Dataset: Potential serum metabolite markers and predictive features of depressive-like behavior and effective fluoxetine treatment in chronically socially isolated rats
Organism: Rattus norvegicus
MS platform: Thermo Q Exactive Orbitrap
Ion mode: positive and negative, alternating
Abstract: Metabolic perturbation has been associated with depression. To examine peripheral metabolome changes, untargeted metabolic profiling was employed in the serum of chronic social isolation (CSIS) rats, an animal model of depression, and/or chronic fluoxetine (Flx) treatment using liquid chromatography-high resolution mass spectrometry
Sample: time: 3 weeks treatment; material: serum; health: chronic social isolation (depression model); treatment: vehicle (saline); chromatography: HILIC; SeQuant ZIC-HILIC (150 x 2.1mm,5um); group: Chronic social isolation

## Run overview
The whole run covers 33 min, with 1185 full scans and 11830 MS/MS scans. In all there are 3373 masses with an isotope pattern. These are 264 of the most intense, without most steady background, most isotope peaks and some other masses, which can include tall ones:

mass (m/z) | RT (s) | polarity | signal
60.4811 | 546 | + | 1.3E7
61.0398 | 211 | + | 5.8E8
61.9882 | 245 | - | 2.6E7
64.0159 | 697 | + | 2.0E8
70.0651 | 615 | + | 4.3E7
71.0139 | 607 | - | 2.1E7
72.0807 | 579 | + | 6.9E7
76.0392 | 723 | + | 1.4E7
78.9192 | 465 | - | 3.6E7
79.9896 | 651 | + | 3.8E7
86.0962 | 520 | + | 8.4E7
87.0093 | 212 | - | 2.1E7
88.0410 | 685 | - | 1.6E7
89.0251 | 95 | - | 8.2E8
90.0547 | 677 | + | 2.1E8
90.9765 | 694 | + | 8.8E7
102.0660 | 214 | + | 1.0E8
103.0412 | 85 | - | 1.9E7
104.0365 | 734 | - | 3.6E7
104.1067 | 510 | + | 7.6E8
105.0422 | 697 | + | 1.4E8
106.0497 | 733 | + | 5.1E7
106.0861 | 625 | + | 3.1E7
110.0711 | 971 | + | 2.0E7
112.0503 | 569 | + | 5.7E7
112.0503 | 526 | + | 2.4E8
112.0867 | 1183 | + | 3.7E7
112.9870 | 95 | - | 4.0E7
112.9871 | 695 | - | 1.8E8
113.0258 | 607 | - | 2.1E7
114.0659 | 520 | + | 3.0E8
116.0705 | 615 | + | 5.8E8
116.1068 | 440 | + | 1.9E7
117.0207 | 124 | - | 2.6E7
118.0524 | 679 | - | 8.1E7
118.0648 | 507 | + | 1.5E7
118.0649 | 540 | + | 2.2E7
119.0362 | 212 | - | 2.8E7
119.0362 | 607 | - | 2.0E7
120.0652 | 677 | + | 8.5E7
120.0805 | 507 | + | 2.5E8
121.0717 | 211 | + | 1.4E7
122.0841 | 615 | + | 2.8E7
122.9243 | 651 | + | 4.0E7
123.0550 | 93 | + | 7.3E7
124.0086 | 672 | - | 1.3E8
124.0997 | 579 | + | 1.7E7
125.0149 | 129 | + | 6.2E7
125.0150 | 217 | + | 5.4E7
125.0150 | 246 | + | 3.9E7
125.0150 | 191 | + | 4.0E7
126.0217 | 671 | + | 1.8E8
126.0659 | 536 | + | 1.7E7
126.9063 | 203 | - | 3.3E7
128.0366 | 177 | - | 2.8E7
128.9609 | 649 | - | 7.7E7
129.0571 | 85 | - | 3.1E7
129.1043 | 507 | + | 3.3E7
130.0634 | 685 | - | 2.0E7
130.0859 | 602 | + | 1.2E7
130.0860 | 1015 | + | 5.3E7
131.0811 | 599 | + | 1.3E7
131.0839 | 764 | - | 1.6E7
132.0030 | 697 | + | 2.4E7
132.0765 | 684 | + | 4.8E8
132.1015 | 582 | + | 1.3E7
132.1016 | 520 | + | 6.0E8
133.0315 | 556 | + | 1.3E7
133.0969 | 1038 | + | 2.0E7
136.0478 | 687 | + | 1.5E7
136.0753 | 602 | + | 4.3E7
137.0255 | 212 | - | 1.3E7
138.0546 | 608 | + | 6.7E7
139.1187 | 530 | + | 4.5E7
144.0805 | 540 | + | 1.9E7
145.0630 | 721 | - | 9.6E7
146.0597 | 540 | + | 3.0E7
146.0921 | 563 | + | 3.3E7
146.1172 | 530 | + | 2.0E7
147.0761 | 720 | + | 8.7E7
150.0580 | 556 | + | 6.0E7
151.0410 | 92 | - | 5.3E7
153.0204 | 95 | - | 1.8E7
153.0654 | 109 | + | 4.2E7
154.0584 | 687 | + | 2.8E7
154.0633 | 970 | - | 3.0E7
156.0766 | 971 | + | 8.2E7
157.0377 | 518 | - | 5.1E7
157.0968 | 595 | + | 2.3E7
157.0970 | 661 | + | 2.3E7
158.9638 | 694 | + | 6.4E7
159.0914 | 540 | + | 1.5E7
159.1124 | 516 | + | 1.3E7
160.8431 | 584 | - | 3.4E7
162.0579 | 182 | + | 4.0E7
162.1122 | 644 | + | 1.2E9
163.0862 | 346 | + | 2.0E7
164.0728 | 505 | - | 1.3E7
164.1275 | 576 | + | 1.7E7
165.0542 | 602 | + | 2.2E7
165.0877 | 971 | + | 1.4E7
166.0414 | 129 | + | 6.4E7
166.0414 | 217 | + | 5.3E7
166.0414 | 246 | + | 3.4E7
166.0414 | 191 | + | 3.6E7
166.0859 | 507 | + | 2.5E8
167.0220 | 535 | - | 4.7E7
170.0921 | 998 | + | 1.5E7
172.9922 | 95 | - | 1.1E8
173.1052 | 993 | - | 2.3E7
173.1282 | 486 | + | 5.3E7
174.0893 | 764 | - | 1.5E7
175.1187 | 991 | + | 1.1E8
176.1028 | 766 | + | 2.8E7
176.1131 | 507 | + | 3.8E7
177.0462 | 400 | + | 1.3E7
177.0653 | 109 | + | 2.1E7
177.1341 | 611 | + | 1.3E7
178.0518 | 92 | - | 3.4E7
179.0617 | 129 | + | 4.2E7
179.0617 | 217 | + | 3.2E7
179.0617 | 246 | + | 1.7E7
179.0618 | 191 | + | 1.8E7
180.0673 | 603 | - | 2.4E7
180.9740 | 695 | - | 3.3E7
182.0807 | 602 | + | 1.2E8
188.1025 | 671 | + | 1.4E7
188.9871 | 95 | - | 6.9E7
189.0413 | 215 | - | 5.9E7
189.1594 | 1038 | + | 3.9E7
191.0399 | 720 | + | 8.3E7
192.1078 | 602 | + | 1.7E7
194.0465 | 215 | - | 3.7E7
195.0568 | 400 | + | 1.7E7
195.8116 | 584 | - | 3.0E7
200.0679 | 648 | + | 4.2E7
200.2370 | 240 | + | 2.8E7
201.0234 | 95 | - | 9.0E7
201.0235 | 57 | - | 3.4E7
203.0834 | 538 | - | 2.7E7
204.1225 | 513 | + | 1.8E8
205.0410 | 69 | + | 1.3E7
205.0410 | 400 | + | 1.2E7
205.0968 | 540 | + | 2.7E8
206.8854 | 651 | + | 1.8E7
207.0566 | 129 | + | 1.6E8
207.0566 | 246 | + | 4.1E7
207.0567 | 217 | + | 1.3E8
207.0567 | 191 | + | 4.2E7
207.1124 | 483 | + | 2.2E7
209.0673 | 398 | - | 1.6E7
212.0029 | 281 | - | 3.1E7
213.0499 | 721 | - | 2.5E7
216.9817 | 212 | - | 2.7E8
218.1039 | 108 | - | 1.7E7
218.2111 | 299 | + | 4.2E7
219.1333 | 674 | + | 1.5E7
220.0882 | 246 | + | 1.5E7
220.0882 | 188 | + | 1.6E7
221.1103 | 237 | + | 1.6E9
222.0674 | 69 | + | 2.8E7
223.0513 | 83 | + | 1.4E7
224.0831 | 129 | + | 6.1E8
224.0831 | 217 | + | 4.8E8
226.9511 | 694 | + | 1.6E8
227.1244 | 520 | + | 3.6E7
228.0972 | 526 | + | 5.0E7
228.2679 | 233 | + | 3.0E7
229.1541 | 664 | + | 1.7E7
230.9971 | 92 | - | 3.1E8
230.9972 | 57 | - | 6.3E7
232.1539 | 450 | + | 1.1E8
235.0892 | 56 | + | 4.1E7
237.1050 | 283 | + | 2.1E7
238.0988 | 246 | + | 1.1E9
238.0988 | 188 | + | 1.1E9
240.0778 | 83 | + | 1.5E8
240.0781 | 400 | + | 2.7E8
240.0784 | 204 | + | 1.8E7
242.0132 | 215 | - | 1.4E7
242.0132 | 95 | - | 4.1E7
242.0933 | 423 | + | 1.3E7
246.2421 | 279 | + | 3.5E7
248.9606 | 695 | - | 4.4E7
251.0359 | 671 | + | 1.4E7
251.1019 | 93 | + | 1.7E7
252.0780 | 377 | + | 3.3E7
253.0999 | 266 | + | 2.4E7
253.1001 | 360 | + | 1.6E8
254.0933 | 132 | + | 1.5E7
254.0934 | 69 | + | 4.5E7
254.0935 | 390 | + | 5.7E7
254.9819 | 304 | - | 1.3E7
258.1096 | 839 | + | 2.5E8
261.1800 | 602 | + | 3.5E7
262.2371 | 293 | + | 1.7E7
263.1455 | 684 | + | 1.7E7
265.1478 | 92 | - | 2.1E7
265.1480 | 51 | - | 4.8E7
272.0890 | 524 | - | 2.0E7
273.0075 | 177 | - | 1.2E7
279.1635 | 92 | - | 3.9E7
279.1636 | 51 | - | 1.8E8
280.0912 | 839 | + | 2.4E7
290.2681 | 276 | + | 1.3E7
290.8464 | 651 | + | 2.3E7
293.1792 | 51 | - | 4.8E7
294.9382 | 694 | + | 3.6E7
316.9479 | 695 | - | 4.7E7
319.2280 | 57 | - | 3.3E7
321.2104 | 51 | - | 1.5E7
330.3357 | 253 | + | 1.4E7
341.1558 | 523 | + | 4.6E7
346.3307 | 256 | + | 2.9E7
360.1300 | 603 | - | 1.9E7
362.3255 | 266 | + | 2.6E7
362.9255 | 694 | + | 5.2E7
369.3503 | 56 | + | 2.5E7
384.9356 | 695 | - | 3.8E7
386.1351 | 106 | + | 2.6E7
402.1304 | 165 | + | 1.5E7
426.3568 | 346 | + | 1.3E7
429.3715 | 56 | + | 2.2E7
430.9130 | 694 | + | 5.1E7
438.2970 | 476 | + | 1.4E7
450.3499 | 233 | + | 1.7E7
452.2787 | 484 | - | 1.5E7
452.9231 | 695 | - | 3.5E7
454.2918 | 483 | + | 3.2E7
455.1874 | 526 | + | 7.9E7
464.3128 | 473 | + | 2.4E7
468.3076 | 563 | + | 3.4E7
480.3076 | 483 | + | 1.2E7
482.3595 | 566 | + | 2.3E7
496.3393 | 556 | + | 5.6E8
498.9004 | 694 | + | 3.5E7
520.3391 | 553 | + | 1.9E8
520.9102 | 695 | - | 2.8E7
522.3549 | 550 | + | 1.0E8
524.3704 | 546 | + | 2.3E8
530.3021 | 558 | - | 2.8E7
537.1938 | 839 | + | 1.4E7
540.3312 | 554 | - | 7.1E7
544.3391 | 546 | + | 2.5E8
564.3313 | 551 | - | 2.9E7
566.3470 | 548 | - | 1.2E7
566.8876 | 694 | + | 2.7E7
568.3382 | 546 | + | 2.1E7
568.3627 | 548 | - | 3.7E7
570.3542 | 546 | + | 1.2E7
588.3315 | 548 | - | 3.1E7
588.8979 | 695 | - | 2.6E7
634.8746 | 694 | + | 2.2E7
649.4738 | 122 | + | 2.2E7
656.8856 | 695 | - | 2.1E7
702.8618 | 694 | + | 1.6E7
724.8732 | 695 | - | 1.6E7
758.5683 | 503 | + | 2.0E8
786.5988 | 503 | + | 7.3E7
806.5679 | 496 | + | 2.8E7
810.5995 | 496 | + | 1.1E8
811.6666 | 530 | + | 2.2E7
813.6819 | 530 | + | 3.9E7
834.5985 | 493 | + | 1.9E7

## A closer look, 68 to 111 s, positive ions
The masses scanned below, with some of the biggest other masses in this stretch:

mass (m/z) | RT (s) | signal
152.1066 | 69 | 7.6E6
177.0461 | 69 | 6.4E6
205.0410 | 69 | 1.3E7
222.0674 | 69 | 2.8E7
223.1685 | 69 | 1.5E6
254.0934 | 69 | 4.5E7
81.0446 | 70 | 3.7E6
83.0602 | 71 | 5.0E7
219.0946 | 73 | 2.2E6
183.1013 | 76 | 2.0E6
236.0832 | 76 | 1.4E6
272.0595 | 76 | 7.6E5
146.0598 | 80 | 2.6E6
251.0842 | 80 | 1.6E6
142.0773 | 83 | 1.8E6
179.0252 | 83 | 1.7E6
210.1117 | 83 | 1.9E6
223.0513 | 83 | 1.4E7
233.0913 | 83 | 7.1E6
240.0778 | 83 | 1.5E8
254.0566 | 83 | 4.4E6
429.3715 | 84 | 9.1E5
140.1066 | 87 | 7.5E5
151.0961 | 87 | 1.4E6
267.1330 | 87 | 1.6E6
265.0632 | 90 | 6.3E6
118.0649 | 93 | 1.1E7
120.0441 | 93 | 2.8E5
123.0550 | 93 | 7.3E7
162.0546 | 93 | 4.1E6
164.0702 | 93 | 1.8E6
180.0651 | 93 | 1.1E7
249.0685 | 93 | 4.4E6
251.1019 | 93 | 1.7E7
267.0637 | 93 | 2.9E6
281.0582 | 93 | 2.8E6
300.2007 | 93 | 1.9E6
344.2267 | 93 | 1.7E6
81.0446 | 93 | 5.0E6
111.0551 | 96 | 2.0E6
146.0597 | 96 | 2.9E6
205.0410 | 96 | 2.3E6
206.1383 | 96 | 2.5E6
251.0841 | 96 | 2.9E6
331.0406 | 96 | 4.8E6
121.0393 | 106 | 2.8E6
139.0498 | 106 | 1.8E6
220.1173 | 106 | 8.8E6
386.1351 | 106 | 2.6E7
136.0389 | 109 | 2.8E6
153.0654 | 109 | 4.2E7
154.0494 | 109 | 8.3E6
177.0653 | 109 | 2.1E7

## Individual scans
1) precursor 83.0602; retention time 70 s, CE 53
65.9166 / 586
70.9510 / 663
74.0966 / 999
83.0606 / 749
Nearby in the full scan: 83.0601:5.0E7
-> Tentative composition C4H7N2+. Much of the strong signal is not assigned to this ion.

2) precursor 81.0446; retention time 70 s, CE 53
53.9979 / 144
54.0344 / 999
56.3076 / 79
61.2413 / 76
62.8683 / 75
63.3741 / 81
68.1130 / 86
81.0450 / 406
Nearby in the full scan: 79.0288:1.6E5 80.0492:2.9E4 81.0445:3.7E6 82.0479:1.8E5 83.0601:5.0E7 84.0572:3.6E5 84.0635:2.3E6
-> Likely formula C4H4N2 ([M+H]+, ion C4H5N2+). (p = 0.88).
Candidates for C4H4N2 [M+H]+, with the chance of each: Pyrimidine, c1cncnc1 29%; Pyridazine, c1ccnnc1 7%; Pyrazine, c1cnccn1 7%; not listed 57%

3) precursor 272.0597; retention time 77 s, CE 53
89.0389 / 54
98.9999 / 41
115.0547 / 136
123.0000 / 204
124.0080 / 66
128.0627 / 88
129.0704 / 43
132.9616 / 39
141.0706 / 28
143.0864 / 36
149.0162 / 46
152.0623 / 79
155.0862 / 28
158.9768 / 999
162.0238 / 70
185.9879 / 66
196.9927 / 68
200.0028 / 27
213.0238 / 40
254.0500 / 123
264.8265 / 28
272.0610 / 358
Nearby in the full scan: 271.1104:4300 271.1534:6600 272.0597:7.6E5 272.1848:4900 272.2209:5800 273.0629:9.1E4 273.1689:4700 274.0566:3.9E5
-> Likely formula C13H15Cl2NO ([M+H]+, ion C13H16Cl2NO+). (p = 0.80).
Candidates for C13H15Cl2NO [M+H]+, with the chance of each: CNC1(c2cccc(Cl)c2Cl)CCCCC1=O (in silico) 9%; CNC1(c2ccc(Cl)c(Cl)c2)CCCCC1=O (in silico) 5%; not listed 86%

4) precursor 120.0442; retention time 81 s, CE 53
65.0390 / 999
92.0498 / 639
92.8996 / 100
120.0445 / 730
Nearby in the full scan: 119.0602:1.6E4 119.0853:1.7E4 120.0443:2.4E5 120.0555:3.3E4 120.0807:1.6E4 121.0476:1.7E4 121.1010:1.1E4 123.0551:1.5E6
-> Fragments: 92.0498 C6H6N+, 65.0390 C5H5+. Ion formula C7H6NO+; adduct and structure open. (p = 1.00).
Candidates for C7H5NO [M+H]+, with the chance of each: Benzoxazole, c1ccc2ocnc2c1 14%; Anthranil, c1ccc2nocc2c1 7%; 2-Hydroxybenzonitrile, N#Cc1ccccc1O 6%; 4-Hydroxybenzonitrile, N#Cc1ccc(O)cc1 3%; not listed 70%

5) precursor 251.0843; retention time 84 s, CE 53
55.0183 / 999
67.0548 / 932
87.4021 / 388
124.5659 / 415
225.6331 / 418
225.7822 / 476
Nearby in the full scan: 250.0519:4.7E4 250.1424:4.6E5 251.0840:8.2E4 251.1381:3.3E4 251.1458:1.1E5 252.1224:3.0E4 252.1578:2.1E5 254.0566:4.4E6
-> Assigned product ions: 67.0548 C5H7+, 55.0183 C3H3O+. Tentative composition C12H15N2O2S+. (p = 0.62) The spectrum may be mixed.

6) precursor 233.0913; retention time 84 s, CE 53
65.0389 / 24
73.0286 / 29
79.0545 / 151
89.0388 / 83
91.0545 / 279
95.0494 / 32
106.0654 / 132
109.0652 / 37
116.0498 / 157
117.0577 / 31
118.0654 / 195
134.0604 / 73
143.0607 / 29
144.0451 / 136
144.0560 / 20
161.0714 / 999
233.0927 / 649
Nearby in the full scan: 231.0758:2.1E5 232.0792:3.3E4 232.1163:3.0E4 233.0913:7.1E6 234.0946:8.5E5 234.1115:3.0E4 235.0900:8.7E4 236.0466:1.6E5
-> Likely formula C12H12N2O3 ([M+H]+, ion C12H13N2O3+). (p = 1.00).
Candidates for C12H12N2O3 [M+H]+, with the chance of each: 3-(8-methyl-4-oxoquinazolin-3-yl)propanoic acid, Cc1cccc2c(=O)n(CCC(=O)O)cnc12 44%; 3-(6-methyl-4-oxoquinazolin-3-yl)propanoic acid, Cc1ccc2ncn(CCC(=O)O)c(=O)c2c1 6%; 3-(5-methyl-4-oxoquinazolin-3-yl)propanoic acid, Cc1cccc2ncn(CCC(=O)O)c(=O)c12 4%; not listed 46%

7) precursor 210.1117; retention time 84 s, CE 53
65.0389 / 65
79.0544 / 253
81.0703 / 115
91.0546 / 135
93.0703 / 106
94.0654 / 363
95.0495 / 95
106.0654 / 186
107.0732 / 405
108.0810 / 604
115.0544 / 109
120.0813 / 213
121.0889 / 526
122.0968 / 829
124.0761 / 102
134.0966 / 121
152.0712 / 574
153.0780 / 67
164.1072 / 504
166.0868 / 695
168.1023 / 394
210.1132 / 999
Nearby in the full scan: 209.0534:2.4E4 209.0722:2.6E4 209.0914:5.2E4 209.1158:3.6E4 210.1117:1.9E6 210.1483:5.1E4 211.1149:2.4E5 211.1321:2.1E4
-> Likely formula C11H15NO3 ([M+H]+, ion C11H16NO3+). (p = 0.76)

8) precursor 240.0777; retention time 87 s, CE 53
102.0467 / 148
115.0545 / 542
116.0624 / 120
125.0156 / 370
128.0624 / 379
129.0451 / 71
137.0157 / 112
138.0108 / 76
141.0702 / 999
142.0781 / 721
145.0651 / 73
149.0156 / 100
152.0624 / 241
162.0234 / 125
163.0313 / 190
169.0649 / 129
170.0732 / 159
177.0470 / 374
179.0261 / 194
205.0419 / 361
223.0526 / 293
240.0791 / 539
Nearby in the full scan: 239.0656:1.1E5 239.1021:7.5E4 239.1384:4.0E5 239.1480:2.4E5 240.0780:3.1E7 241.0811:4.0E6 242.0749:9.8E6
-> Ion formula C12H15ClNO2+; adduct and structure open. (p = 0.99)

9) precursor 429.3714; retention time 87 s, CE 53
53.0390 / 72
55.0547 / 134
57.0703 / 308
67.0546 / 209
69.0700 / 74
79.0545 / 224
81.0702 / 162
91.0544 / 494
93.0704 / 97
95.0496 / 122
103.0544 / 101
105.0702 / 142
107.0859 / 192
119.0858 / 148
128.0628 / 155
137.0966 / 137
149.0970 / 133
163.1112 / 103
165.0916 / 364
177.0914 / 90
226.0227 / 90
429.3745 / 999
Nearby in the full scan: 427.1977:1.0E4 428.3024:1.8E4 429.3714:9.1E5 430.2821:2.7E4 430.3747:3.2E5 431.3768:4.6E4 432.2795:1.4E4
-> Ion formula C29H49O2+; adduct and structure open. (p = 0.97).
Candidates for C29H48O2 [M+H]+, with the chance of each: Cc1c(C)c2c(c(C)c1O)C=CC(C)(CCCC(C)CCCC(C)CCCC(C)C)O2 36%; CC(=CCC1=C(C)C(=O)C(C)=C(C)C1=O)CCCC(C)CCCC(C)CCCC(C)C 10%; not listed 54%

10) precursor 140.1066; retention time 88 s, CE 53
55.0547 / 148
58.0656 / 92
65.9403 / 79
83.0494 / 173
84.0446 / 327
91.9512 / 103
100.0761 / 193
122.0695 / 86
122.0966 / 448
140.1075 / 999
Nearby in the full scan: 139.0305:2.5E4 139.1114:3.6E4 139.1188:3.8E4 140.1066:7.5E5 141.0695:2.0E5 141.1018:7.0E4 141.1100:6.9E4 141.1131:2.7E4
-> Assigned ions: 122.0966 C8H12N+, 100.0761 C5H10NO+, 84.0446 C4H6NO+, 83.0494 C5H7O+, 58.0656 C3H8N+, 55.0547 C4H7+. Ion formula C8H14NO+; adduct and structure open. (p = 1.00)

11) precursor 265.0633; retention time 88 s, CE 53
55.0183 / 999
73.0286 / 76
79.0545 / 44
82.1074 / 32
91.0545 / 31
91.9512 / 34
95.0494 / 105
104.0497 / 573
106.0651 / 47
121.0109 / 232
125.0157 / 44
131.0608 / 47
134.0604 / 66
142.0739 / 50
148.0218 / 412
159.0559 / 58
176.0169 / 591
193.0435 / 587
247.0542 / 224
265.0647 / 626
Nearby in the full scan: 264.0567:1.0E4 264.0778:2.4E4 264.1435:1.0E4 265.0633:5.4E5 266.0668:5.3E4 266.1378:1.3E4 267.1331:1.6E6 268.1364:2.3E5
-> Assigned ions: 193.0435 C9H9N2OS+, 176.0169 C9H6NOS+, 104.0497 C7H6N+, 55.0183 C3H3O+. Likely formula C12H12N2O3S ([M+H]+, ion C12H13N2O3S+). (p = 0.93) Likely class: Diazanaphthalenes.

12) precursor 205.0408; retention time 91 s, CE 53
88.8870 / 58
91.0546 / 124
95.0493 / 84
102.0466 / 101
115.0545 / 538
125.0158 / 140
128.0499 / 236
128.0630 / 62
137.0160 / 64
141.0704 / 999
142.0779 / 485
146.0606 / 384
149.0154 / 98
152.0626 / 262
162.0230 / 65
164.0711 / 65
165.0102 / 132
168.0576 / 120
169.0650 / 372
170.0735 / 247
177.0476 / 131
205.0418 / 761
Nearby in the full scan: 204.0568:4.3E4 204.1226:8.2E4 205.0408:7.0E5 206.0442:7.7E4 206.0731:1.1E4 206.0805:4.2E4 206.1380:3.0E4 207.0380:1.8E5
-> Ion formula C12H10ClO+; adduct and structure open. (p = 0.99)

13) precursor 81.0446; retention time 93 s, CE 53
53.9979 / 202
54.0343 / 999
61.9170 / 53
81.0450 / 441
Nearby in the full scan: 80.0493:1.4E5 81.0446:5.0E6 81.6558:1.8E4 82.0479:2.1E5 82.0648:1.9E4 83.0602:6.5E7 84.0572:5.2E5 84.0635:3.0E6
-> Likely formula C4H4N2 ([M+H]+, ion C4H5N2+). (p = 0.90)

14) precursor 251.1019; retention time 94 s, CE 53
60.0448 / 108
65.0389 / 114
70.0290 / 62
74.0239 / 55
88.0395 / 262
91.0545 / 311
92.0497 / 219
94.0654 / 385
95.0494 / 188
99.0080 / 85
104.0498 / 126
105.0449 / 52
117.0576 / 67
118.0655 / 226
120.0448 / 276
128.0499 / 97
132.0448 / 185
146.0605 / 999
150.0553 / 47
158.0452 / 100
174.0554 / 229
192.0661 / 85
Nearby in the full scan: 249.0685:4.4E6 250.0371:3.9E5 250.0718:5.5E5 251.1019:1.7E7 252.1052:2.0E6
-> [M+H]+ of C12H14N2O4; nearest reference CC(=O)NC(CC(=O)c1ccccc1N)C(=O)O, or a close isomer.

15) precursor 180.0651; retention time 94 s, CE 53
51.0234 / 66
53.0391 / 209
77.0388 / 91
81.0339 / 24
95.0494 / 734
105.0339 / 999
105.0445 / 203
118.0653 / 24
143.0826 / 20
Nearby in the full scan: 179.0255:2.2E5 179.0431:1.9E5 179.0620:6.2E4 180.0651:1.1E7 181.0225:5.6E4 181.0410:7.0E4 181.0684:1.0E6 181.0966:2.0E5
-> Losses: C2H5NO2 (glycine) to 105.0339. Characteristic ions: 105.0339 benzoyl. C9H9NO3, seen as [M+H]+. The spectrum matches Hippuric acid, O=C(O)CNC(=O)c1ccccc1 (MSI level 2).

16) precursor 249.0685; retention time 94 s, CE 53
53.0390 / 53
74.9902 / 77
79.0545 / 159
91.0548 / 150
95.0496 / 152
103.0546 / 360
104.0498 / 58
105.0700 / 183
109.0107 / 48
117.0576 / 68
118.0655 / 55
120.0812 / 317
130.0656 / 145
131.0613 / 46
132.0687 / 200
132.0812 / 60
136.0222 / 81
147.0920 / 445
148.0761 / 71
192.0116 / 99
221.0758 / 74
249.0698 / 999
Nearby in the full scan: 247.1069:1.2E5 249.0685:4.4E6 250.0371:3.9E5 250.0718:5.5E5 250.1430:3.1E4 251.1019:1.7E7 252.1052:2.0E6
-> Ion formula C12H13N2O2S+; adduct and structure open. (p = 1.00)

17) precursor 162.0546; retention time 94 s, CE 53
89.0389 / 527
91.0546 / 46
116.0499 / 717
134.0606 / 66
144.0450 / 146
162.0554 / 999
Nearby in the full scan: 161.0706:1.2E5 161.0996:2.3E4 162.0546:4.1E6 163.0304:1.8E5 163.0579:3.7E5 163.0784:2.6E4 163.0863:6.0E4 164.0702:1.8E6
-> Likely formula C9H7NO2 ([M+H]+, ion C9H8NO2+). (p = 0.85).
Candidates for C9H7NO2 [M+H]+, with the chance of each: 2,8-Quinolinediol, O=c1ccc2cccc(O)c2[nH]1 7%; Jineol, Oc1cnc2c(O)cccc2c1 3%; not listed 90%

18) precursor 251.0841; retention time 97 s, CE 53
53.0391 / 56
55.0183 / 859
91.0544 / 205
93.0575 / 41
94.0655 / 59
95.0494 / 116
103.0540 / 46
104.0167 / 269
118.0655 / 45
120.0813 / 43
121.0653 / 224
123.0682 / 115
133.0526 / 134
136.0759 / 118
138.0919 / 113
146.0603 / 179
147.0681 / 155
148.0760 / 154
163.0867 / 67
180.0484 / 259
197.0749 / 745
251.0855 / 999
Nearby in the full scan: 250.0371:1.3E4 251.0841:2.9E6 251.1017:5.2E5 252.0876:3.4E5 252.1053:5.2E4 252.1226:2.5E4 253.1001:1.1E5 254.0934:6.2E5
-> Tentative composition C12H15N2O2S+. (p = 0.71)

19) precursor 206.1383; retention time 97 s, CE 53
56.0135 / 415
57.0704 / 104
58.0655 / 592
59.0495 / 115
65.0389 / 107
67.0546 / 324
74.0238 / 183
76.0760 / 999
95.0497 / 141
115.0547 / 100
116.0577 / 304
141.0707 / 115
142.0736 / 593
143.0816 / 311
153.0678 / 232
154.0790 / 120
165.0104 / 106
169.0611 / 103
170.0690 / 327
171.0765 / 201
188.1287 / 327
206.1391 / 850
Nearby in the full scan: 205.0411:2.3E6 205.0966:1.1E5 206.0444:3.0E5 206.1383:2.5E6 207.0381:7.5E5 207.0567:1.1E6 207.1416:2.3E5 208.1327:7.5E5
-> Peaks explained: 188.1287 C9H18NO3+, 76.0760 C3H10NO+, 58.0655 C3H8N+, 56.0135 C2H2NO+. Likely formula C9H19NO4 ([M+H]+, ion C9H20NO4+). (p = 0.99)

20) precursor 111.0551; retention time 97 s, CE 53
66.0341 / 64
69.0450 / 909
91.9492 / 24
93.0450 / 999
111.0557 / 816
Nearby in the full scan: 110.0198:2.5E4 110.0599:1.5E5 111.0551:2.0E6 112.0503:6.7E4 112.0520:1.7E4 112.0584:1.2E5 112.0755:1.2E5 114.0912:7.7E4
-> Likely formula C5H6N2O ([M+H]+, ion C5H7N2O+). (p = 1.00).
Candidates for C5H6N2O [M+H]+, with the chance of each: 1-(1H-imidazol-5-yl)ethanone, CC(=O)c1cnc[nH]1 16%; 1-(1H-pyrazol-5-yl)ethanone, CC(=O)c1ccn[nH]1 13%; 1-(2H-imidazol-2-yl)ethanone, CC(=O)C1N=CC=N1 6%; not listed 65%

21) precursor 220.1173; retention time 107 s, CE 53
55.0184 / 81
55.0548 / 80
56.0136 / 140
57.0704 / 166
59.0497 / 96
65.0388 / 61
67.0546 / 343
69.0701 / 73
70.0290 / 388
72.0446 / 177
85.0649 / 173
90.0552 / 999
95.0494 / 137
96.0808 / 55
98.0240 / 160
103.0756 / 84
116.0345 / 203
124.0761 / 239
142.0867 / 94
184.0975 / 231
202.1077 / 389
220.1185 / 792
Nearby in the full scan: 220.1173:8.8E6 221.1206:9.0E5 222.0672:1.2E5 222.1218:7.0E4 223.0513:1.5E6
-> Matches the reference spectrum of pantothenic acid. Formula C9H17NO5, ion [M+H]+, structure CC(C)(CO)C(O)C(=O)NCCC(=O)O.

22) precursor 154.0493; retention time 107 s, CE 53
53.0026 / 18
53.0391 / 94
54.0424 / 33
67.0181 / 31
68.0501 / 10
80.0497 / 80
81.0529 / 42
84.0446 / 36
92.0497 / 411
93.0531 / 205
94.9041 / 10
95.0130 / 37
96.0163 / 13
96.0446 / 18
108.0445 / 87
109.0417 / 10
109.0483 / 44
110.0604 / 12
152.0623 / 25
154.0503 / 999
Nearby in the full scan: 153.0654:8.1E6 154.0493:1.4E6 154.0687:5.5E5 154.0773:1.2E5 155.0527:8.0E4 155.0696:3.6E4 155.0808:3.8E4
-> Likely formula C7H7NO3 ([M+H]+, ion C7H8NO3+). (p = 0.99).
Candidates for C7H7NO3 [M+H]+, with the chance of each: 1-methyl-4-oxopyridine-3-carboxylic acid, Cn1ccc(=O)c(C(=O)O)c1 24%; 4-Hydroxy-6-methylnicotinic acid, Cc1cc(=O)c(C(=O)O)c[nH]1 6%; not listed 70%

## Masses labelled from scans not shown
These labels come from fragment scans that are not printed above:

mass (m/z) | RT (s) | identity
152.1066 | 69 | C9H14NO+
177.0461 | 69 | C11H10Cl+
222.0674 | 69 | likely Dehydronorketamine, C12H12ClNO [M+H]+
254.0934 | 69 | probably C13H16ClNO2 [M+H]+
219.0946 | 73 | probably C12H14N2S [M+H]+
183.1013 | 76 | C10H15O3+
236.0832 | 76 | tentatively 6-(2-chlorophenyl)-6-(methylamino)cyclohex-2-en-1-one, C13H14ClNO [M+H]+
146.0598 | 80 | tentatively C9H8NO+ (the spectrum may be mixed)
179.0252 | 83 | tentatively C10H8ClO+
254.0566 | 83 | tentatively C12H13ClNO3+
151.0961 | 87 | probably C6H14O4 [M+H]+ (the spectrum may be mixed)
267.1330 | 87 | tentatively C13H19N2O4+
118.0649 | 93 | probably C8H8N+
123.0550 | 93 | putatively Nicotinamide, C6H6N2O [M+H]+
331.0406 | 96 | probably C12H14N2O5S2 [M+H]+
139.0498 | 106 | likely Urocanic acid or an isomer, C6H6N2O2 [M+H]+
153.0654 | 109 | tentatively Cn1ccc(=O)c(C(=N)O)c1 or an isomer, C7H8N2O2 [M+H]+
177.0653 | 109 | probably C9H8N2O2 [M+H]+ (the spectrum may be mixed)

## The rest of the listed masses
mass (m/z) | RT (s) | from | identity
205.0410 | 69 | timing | probably [M+H-NH3]+ of the molecule that gives 222.0674 (likely Dehydronorketamine)
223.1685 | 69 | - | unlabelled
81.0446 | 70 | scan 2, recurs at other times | probably C4H4N2 [M+H]+ (perhaps background, or a peak's tail)
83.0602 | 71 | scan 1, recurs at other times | tentatively C4H7N2+ (the spectrum may be mixed) (perhaps background, or a peak's tail)
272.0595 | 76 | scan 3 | probably C13H15Cl2NO [M+H]+
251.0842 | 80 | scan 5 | tentatively C12H15N2O2S+ (the spectrum may be mixed)
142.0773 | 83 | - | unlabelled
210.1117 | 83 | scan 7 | probably C11H15NO3 [M+H]+
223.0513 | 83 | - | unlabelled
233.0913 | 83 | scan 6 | probably C12H12N2O3 [M+H]+
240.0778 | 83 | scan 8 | C12H15ClNO2+
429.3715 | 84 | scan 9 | C29H49O2+
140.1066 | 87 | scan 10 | C8H14NO+
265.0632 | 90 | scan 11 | probably C12H12N2O3S [M+H]+
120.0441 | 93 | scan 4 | C7H6NO+
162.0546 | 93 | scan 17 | probably C9H7NO2 [M+H]+
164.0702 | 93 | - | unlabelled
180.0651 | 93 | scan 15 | putatively Hippuric acid, C9H9NO3 [M+H]+
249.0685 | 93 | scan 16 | C12H13N2O2S+
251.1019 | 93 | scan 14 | tentatively CC(=O)NC(CC(=O)c1ccccc1N)C(=O)O or an isomer, C12H14N2O4 [M+H]+
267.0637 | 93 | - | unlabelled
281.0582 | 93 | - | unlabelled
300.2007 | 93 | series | likely an ethoxylated polymer, one of a series with steps of C2H4O
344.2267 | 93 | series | likely an ethoxylated polymer, one of a series with steps of C2H4O
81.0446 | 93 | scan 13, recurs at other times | probably C4H4N2 [M+H]+ (perhaps background, or a peak's tail)
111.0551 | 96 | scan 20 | probably C5H6N2O [M+H]+
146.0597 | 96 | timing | probably an in-source fragment of the molecule that gives 251.0841 (tentatively C12H15N2O2S+)
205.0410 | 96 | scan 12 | C12H10ClO+
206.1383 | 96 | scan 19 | probably C9H19NO4 [M+H]+
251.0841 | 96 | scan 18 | tentatively C12H15N2O2S+
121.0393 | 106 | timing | probably [M+H-H2O]+ of the molecule that gives 139.0498 (likely Urocanic acid or an isomer)
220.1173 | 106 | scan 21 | putatively pantothenic acid, C9H17NO5 [M+H]+
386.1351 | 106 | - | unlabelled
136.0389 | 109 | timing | probably [M+H-H2O]+ of the molecule that gives 154.0494 (C7H7NO3)
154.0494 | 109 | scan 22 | probably C7H7NO3 [M+H]+

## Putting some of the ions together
- At 69 s, 2 masses probably come from one molecule, likely Dehydronorketamine (C12H12ClNO): 222.0674 [M+H]+ and 205.0410 [M+H-NH3]+.
- At 106 s, 2 masses probably come from one molecule, likely Urocanic acid or an isomer (C6H6N2O2): 139.0498 [M+H]+ and 121.0393 [M+H-H2O]+.
- At 109 s, 2 masses probably come from one molecule, C7H7NO3: 154.0494 [M+H]+ and 136.0389 [M+H-H2O]+.